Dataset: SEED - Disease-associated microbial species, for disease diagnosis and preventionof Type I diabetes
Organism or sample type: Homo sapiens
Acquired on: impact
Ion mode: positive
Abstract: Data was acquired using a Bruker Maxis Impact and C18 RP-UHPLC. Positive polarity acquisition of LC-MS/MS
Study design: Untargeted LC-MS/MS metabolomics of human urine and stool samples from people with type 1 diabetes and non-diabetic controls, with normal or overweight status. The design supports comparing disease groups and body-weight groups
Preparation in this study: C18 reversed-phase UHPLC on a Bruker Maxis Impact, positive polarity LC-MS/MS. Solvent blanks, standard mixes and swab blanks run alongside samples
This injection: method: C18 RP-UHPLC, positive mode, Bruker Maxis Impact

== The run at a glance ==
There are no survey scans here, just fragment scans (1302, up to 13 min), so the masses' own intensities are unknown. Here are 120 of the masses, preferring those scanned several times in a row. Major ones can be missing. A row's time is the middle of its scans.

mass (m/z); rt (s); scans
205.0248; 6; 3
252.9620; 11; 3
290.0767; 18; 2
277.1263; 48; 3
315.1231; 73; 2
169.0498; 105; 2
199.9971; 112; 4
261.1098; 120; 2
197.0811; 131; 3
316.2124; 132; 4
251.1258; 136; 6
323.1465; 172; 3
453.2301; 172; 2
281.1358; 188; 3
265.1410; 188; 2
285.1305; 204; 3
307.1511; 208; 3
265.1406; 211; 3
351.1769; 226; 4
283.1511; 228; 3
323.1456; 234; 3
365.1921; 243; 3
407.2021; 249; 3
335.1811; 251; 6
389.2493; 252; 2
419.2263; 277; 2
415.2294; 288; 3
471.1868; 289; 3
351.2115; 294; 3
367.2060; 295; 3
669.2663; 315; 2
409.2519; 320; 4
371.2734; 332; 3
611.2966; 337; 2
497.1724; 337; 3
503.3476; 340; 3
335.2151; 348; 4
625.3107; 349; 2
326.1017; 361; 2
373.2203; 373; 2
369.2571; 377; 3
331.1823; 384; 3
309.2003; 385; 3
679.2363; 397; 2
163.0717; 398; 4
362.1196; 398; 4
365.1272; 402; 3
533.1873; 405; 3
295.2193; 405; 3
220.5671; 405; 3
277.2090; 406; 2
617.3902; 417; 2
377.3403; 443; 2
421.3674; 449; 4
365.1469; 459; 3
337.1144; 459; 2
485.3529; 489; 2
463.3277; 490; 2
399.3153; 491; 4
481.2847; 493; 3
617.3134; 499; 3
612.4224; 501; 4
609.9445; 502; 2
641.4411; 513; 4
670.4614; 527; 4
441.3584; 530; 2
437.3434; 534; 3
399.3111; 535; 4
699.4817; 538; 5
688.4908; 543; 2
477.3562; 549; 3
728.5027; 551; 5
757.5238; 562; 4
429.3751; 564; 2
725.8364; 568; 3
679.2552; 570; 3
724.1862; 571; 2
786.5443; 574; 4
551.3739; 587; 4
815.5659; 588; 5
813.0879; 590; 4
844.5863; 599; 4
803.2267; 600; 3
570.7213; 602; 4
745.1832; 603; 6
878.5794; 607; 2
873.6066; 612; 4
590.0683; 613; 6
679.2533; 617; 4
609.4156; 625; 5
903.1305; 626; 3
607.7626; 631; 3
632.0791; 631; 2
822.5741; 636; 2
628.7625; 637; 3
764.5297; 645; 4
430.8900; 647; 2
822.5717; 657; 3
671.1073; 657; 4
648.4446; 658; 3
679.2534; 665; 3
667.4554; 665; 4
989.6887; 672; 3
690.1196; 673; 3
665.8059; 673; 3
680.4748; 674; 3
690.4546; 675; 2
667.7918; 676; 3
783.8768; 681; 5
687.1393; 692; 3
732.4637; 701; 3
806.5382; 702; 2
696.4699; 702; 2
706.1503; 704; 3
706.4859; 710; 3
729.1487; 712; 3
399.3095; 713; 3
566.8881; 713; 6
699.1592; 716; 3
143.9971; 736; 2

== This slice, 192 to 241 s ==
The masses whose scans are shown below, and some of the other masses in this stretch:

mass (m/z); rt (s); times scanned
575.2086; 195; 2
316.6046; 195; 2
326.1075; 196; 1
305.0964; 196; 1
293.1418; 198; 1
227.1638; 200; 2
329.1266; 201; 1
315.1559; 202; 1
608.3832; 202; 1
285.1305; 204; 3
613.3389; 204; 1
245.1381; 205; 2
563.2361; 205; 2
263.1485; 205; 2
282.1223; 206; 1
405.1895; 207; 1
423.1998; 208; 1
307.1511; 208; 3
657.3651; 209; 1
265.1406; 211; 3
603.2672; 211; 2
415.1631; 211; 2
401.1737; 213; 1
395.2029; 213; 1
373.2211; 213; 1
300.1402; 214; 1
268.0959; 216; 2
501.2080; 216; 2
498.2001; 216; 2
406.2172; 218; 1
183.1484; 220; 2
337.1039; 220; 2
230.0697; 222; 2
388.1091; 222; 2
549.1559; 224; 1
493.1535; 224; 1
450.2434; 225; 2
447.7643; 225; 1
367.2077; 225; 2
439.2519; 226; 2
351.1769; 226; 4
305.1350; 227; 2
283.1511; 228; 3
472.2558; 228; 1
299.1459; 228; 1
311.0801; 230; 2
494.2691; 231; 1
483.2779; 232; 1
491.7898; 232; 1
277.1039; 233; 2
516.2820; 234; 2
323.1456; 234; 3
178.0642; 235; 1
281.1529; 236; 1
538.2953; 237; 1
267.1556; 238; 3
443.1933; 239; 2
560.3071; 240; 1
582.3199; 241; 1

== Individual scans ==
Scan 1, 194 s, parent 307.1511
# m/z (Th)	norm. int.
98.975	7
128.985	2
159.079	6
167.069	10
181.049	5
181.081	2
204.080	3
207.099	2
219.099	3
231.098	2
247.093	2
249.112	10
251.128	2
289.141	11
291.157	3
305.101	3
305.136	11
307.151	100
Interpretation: Ranked ion formulas (unconfirmed): C15H24NaO5+, score 0.10. Mass differences fit H2O to 289.141.

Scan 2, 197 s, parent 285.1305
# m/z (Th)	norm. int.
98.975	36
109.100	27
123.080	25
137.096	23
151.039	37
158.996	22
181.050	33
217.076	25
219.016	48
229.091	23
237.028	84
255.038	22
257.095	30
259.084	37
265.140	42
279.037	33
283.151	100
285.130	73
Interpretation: Tentative composition C12H22NaO6+. This ion alone may not settle the call. Much of the strong signal is not assigned to this ion.

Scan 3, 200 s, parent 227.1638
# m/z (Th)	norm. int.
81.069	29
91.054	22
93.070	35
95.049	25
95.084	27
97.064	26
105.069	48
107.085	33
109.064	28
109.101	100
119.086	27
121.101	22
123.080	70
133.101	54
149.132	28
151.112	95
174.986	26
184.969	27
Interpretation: Ion C13H23O3+, likely [M+H]+ of C13H22O3; structure open.
Peak assignments: 81.069 C6H9+; 91.054 C7H7+; 93.070 C7H9+; 95.049 C6H7O+; 95.084 C7H11+; 97.064 C6H9O+; 105.069 C8H9+; 107.085 C8H11+; 109.064 C7H9O+; 109.101 C8H13+; 119.086 C9H11+; 121.101 C9H13+; 123.080 C8H11O+; 133.101 C10H13+; 149.132 C11H17+; 151.112 C10H15O+
Chance of each structure for C13H22O3 [M+H]+: 0.18 6,6-dimethyl-2,5,10-undecanetrione, CC(=O)CCCC(C)(C)C(=O)CCC(C)=O; 0.82 other

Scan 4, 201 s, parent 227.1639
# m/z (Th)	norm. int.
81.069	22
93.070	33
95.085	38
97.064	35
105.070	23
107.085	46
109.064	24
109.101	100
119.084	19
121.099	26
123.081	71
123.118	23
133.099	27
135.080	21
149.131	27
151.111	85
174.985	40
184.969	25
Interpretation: Ion C13H23O3+, likely [M+H]+ of C13H22O3; structure open.
Peak assignments: 81.069 C6H9+; 93.070 C7H9+; 95.085 C7H11+; 97.064 C6H9O+; 105.070 C8H9+; 107.085 C8H11+; 109.064 C7H9O+; 109.101 C8H13+; 119.084 C9H11+; 123.081 C8H11O+; 123.118 C9H15+; 149.131 C11H17+; 151.111 C10H15O+
Chance of each structure for C13H22O3 [M+H]+: 0.18 6,6-dimethyl-2,5,10-undecanetrione, CC(=O)CCCC(C)(C)C(=O)CCC(C)=O; 0.82 other

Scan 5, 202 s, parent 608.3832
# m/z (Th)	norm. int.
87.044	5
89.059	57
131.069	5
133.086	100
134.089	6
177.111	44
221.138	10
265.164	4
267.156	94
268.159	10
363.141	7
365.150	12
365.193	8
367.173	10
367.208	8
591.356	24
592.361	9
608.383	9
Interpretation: [M+NH4]+ of C26H54O14; best candidate, uncertain: HO-PEG13-OH, OCCOCCOCCOCCOCCOCCOCCOCCOCCOCCOCCOCCOCCO.
Peak assignments: 87.044 C4H7O2+; 89.059 C4H9O2+; 131.069 C6H11O3+; 133.086 C6H13O3+; 177.111 C8H17O4+; 221.138 C10H21O5+; 265.164 C12H25O6+; 267.156 C15H23O4+; 591.356 C26H55O14+; 608.383 C26H58NO14+ precursor
Chance of each structure for C26H54O14 [M+NH4]+: 0.61 HO-PEG13-OH, OCCOCCOCCOCCOCCOCCOCCOCCOCCOCCOCCOCCOCCO; 0.39 other

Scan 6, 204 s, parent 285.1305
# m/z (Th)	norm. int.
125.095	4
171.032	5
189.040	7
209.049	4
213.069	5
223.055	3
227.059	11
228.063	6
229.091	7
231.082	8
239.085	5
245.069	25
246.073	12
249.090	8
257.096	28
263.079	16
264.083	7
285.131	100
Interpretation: The ion is C12H22NaO6+. This ion alone may not settle the call.

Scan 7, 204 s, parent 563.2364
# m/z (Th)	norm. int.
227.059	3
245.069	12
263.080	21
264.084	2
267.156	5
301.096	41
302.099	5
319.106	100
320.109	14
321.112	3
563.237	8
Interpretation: Ranked ion formulas (unconfirmed): C29H36N2NaO8+, score 0.09.

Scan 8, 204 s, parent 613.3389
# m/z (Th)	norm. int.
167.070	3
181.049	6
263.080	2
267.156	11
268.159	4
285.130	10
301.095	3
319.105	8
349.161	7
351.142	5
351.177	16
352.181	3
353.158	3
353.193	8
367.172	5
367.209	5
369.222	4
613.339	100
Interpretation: Elutes with scan 5, and the two masses fit one molecule, C26H54O14, as [M+NH4]+ there and [M+Na]+ here. That would make the ion C26H54NaO14+.

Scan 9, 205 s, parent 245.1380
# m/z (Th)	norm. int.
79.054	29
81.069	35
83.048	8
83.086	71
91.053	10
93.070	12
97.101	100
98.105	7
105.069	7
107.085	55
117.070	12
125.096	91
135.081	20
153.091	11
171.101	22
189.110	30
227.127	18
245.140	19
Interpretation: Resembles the [M+H]+ spectrum of Azelaic acid (O=C(O)CCCCCCCC(=O)O, m/z 189.1121); the precursor differs by +C3H4O. Likely C12H20O5, observed as [M+H]+. Treat the relationship as a lead only.
Peak assignments: 79.054 C6H7+; 81.069 C6H9+; 83.048 C5H7O+; 83.086 C6H11+; 91.053 C7H7+; 93.070 C7H9+; 97.101 C7H13+; 107.085 C8H11+; 117.070 C9H9+; 125.096 C8H13O+; 135.081 C9H11O+; 153.091 C9H13O2+; 171.101 C9H15O3+; 189.110 C9H17O4+; 227.127 C12H19O4+; 245.140 C12H21O5+ precursor

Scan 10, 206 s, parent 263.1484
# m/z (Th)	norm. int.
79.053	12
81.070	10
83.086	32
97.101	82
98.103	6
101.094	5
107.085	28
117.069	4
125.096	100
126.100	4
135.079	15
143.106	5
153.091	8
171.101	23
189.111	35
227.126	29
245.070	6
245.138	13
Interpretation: [M+H]+ of C12H22O6. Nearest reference: MG 9:1;O2; the fit is partial.
Peak assignments: 79.053 C6H7+; 81.070 C6H9+; 83.086 C6H11+; 97.101 C7H13+; 107.085 C8H11+; 117.069 C9H9+; 125.096 C8H13O+; 135.079 C9H11O+; 143.106 C8H15O2+; 153.091 C9H13O2+; 171.101 C9H15O3+; 189.111 C9H17O4+; 227.126 C12H19O4+; 245.138 C12H21O5+

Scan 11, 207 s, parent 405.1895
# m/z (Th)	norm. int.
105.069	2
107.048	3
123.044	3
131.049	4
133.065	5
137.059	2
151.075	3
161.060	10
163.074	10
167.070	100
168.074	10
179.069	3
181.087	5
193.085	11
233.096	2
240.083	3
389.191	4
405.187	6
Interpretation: The ion is C22H29O7+.
Peak assignments: 133.065 C9H9O+; 161.060 C10H9O2+; 163.074 C10H11O2+; 167.070 C9H11O3+; 181.087 C10H13O3+; 193.085 C11H13O3+; 405.187 C22H29O7+ precursor

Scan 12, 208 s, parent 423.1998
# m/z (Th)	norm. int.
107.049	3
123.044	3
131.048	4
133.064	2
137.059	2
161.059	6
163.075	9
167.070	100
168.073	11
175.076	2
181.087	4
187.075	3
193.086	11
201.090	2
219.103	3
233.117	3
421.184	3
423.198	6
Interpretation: [M+H]+ of C22H30O8; best candidate, uncertain: 5,5'-Dimethoxysecoisolariciresinol, COc1cc(CC(CO)C(CO)Cc2cc(OC)c(O)c(OC)c2)cc(OC)c1O.
Peak assignments: 131.048 C9H7O+; 161.059 C10H9O2+; 163.075 C10H11O2+; 167.070 C9H11O3+; 193.086 C11H13O3+; 423.198 C22H31O8+ precursor
Chance of each structure for C22H30O8 [M+H]+: 0.55 5,5'-Dimethoxysecoisolariciresinol, COc1cc(CC(CO)C(CO)Cc2cc(OC)c(O)c(OC)c2)cc(OC)c1O; 0.04 COc1cc(CC(O)C(O)CC(O)CCc2cc(OC)c(O)c(OC)c2)ccc1O; 0.41 other

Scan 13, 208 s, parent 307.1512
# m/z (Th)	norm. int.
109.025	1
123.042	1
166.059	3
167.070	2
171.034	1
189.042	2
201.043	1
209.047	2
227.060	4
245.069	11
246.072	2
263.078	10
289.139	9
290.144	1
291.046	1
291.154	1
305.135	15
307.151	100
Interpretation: The ion is C15H24NaO5+. A better scan would help confirm this.

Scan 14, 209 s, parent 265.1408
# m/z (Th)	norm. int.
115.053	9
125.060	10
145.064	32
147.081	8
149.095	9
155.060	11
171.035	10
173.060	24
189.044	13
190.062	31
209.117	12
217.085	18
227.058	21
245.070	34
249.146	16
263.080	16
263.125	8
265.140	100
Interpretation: Tentative composition C15H21O4+. A better scan would help confirm this.

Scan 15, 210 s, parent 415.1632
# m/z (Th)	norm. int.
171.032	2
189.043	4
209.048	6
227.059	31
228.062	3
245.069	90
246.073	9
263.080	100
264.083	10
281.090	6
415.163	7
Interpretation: Ranked ion formulas (unconfirmed): C20H23N4O6+, score 0.10; C23H22F3N2O2+, score 0.08.

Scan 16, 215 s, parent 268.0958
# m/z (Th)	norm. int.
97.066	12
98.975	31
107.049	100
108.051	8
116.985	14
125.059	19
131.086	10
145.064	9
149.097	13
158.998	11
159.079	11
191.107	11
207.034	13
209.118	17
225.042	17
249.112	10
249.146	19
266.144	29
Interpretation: Unknown.

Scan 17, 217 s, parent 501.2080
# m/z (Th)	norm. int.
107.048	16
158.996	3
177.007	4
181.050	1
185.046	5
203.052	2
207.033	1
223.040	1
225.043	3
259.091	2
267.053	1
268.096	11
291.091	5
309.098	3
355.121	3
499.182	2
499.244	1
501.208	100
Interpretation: [M+Na]+ of C25H34O9; a weak lead is OCC1OC(OC(CCc2ccc(O)cc2)CC(O)CCc2ccc(O)cc2)C(O)C(O)C1O or something close to it.
Peak assignments: 181.050 C9H9O4+; 185.046 C8H9O5+; 203.052 C6H12NaO6+; 267.053 C12H11O7+; 501.208 C25H34NaO9+ precursor

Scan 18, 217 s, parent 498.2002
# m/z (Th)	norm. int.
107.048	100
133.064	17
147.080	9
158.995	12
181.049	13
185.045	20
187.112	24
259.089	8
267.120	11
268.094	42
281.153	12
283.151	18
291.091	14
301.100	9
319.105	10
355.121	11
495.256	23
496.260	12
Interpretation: Ranked ion formulas (unconfirmed): C23H32NO11+, score 0.12; C20H38NO9P2+, score 0.09.

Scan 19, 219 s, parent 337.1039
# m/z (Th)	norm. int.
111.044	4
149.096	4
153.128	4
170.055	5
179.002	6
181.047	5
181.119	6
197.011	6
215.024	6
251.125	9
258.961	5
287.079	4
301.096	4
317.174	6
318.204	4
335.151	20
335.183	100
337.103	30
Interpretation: The ion is C18H18NaO5+. This ion alone may not settle the call.

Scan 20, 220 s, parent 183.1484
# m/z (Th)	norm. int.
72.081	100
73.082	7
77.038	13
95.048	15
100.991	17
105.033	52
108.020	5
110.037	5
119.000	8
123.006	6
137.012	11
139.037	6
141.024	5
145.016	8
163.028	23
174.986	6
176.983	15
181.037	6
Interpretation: Tentative composition C10H19N2O+. A better scan would help confirm this.
Peak assignments: 72.081 C4H10N+; 77.038 C6H5+; 95.048 C6H7O+

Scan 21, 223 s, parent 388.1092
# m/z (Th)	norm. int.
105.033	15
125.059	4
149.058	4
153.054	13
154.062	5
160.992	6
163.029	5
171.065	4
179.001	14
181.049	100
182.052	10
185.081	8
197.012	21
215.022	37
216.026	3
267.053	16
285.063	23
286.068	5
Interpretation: Not annotated.

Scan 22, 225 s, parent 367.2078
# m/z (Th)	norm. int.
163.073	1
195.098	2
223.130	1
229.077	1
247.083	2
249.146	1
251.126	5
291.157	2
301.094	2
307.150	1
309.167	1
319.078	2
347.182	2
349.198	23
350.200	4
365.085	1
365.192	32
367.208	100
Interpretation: Tentative composition C18H32NaO6+. A better scan would help confirm this.

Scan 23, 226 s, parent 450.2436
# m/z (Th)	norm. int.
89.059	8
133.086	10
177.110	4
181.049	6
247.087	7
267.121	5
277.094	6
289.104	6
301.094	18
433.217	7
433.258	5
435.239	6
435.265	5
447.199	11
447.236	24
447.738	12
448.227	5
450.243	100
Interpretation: Mass differences fit NH3 to 433.217. Small ions: 89.059 C4H9O2+. Commonly read as 89.059 (polyethylene glycol unit), though other structures fit.

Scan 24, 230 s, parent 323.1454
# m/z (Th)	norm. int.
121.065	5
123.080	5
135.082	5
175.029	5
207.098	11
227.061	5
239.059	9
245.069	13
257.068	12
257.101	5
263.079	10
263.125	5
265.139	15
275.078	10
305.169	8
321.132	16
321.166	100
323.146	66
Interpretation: Tentative composition C15H24NaO6+. The call may need more than this one scan.

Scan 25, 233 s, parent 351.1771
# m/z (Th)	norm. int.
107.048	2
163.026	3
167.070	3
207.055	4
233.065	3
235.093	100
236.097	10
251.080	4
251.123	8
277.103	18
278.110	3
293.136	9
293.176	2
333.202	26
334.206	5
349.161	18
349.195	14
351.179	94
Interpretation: Tentative composition C17H28NaO6+.
Peak assignments: 235.093 C11H16NaO4+; 251.123 C12H20NaO4+; 277.103 C13H18NaO5+; 351.179 C17H28NaO6+ precursor

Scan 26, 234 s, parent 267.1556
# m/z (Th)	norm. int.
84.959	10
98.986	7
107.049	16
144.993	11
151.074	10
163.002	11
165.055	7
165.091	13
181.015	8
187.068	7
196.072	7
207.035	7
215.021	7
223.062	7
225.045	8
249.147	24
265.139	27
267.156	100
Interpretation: Tentative composition C13H24NaO4+. A better scan would help confirm this.

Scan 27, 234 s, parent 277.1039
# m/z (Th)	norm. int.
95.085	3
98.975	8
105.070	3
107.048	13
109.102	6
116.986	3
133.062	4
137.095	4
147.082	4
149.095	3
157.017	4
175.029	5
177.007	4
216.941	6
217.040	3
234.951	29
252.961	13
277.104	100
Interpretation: Likely inorganic or metal-containing ion. A better scan would help confirm this.

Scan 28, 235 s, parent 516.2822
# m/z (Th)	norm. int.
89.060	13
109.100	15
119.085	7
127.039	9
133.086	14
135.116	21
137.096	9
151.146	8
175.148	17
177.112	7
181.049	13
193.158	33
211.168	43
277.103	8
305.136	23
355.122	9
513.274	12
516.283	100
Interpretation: Small ions: 89.060 C4H9O2+. Commonly read as 89.060 (polyethylene glycol unit), though other structures fit.

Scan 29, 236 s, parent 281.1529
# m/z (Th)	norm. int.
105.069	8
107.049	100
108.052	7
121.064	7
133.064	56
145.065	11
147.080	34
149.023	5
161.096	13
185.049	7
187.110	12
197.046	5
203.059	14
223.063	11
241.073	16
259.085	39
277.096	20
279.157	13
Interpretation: Tentative composition C19H21O2+.
Peak assignments: 105.069 C8H9+; 107.049 C7H7O+; 121.064 C8H9O+; 133.064 C9H9O+; 145.065 C10H9O+; 147.080 C10H11O+; 161.096 C11H13O+; 187.110 C13H15O+

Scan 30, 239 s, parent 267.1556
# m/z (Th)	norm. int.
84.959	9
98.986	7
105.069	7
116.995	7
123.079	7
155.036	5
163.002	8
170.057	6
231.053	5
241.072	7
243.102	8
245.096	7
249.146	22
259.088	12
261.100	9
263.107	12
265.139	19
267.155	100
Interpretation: Tentative composition C13H24NaO4+. A better scan would help confirm this.

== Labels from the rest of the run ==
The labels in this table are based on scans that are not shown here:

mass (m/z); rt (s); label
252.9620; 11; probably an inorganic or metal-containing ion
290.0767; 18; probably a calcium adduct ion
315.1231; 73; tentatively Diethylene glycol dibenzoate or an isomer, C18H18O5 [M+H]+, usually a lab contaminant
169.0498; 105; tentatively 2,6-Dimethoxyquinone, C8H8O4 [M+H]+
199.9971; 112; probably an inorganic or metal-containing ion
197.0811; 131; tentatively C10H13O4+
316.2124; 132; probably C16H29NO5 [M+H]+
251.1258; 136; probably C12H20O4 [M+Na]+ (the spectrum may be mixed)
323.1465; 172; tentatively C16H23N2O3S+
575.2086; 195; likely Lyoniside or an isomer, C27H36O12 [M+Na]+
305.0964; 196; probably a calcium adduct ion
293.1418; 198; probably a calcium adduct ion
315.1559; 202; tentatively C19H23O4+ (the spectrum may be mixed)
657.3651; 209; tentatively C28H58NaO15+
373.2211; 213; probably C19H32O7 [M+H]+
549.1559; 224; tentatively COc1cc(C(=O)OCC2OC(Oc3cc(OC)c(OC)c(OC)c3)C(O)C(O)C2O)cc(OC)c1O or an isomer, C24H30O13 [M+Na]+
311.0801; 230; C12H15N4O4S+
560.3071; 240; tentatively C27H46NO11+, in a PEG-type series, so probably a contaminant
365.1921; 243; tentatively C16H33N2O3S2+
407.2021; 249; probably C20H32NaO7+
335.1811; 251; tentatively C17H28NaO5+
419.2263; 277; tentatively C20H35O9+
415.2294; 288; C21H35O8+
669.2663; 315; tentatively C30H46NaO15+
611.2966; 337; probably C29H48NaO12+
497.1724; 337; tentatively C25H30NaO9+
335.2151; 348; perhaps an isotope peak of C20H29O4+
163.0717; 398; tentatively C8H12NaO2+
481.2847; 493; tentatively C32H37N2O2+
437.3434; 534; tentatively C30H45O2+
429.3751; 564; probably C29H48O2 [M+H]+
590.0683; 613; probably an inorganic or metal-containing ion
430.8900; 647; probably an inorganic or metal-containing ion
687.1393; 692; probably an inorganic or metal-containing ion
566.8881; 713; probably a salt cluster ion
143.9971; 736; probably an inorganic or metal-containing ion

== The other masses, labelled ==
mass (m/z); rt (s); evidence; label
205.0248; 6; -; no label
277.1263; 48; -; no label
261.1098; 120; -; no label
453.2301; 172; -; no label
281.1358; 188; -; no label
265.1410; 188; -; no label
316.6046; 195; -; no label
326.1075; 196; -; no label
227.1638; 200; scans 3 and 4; probably C13H22O3 [M+H]+
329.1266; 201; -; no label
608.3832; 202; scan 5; tentatively HO-PEG13-OH, C26H54O14 [M+NH4]+, usually a lab contaminant
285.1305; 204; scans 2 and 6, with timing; probably [M+Na]+ of the molecule that gives 263.1485 (tentatively MG 9:1;O2 or an isomer)
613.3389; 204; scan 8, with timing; probably [M+Na]+ of the molecule that gives 608.3832 (tentatively HO-PEG13-OH), usually a lab contaminant
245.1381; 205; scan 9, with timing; probably [M+H-H2O]+ of the molecule that gives 263.1485 (tentatively MG 9:1;O2 or an isomer)
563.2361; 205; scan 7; no label
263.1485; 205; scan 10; tentatively MG 9:1;O2 or an isomer, C12H22O6 [M+H]+
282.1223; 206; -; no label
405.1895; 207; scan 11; C22H29O7+
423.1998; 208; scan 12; tentatively 5,5'-Dimethoxysecoisolariciresinol, C22H30O8 [M+H]+
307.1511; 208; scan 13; probably C15H24NaO5+
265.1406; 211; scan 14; tentatively C15H21O4+
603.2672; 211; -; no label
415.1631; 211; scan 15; no label
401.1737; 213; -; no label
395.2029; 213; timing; probably [M+Na]+ of the molecule that gives 373.2211 (C19H32O7)
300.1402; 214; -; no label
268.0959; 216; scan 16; no label
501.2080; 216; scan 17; tentatively OCC1OC(OC(CCc2ccc(O)cc2)CC(O)CCc2ccc(O)cc2)C(O)C(O)C1O or an isomer, C25H34O9 [M+Na]+
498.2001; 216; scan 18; no label
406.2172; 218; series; probably an ethoxylated polymer, one of a series 44.026 Da apart in neutral mass
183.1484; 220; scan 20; tentatively C10H19N2O+
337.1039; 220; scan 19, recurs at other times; probably C18H18NaO5+ (perhaps background, or a peak's tail)
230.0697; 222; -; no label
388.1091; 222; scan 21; no label
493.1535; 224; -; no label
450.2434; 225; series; probably an ethoxylated polymer, one of a series 44.026 Da apart in neutral mass
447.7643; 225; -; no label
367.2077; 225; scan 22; tentatively C18H32NaO6+
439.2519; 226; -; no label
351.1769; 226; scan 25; tentatively C17H28NaO6+
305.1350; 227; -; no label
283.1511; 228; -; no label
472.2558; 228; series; probably an ethoxylated polymer, one of a series 44.026 Da apart in neutral mass
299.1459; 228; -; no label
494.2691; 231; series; probably an ethoxylated polymer, one of a series 44.026 Da apart in neutral mass
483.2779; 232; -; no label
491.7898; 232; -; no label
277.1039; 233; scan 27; probably an inorganic or metal-containing ion
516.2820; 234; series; probably an ethoxylated polymer, one of a series 44.026 Da apart in neutral mass
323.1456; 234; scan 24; tentatively C15H24NaO6+
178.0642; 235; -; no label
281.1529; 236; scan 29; tentatively C19H21O2+
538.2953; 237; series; probably an ethoxylated polymer, one of a series 44.026 Da apart in neutral mass
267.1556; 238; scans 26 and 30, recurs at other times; tentatively C13H24NaO4+ (perhaps background, or a peak's tail)
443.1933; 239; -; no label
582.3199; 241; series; probably an ethoxylated polymer, one of a series 44.026 Da apart in neutral mass
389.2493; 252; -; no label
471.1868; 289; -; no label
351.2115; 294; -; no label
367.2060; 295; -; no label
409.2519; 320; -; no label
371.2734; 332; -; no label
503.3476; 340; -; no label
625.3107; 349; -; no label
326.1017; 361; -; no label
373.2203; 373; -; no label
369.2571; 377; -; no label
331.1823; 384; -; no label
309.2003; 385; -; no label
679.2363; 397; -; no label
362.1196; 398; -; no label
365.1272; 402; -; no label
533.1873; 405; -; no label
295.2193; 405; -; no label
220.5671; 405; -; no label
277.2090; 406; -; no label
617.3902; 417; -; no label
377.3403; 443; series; probably an ethoxylated polymer, one of a series 44.026 Da apart in neutral mass
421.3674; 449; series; probably an ethoxylated polymer, one of a series 44.026 Da apart in neutral mass
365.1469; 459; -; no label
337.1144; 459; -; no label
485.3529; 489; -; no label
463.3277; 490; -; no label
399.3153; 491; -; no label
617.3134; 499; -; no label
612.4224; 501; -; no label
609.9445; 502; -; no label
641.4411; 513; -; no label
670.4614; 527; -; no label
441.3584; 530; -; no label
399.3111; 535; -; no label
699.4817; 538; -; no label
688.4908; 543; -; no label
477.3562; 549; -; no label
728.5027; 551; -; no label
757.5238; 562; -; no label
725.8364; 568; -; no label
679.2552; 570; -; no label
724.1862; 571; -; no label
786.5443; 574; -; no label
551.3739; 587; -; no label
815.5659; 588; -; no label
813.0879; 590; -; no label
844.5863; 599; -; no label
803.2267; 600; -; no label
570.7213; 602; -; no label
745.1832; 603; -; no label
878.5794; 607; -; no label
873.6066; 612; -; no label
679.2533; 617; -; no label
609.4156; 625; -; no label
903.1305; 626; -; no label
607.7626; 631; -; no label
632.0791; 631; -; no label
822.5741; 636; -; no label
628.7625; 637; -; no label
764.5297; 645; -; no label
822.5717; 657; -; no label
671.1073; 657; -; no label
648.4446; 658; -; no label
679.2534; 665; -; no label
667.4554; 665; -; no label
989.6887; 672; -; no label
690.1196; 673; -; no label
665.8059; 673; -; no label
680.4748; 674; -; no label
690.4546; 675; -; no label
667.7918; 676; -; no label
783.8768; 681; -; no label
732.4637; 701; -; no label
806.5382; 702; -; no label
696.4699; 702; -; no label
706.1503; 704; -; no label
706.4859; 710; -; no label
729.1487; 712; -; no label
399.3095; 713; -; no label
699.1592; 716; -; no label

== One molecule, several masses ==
- At 202 s, 2 masses probably come from one molecule, tentatively HO-PEG13-OH (C26H54O14), usually a lab contaminant: 608.3832 [M+NH4]+ and 613.3389 [M+Na]+.
- At 205 s, 3 masses probably come from one molecule, tentatively MG 9:1;O2 or an isomer (C12H22O6): 263.1485 [M+H]+, 285.1305 [M+Na]+ and 245.1381 [M+H-H2O]+.
- At 213 s, 2 masses probably come from one molecule, C19H32O7: 373.2211 [M+H]+ and 395.2029 [M+Na]+.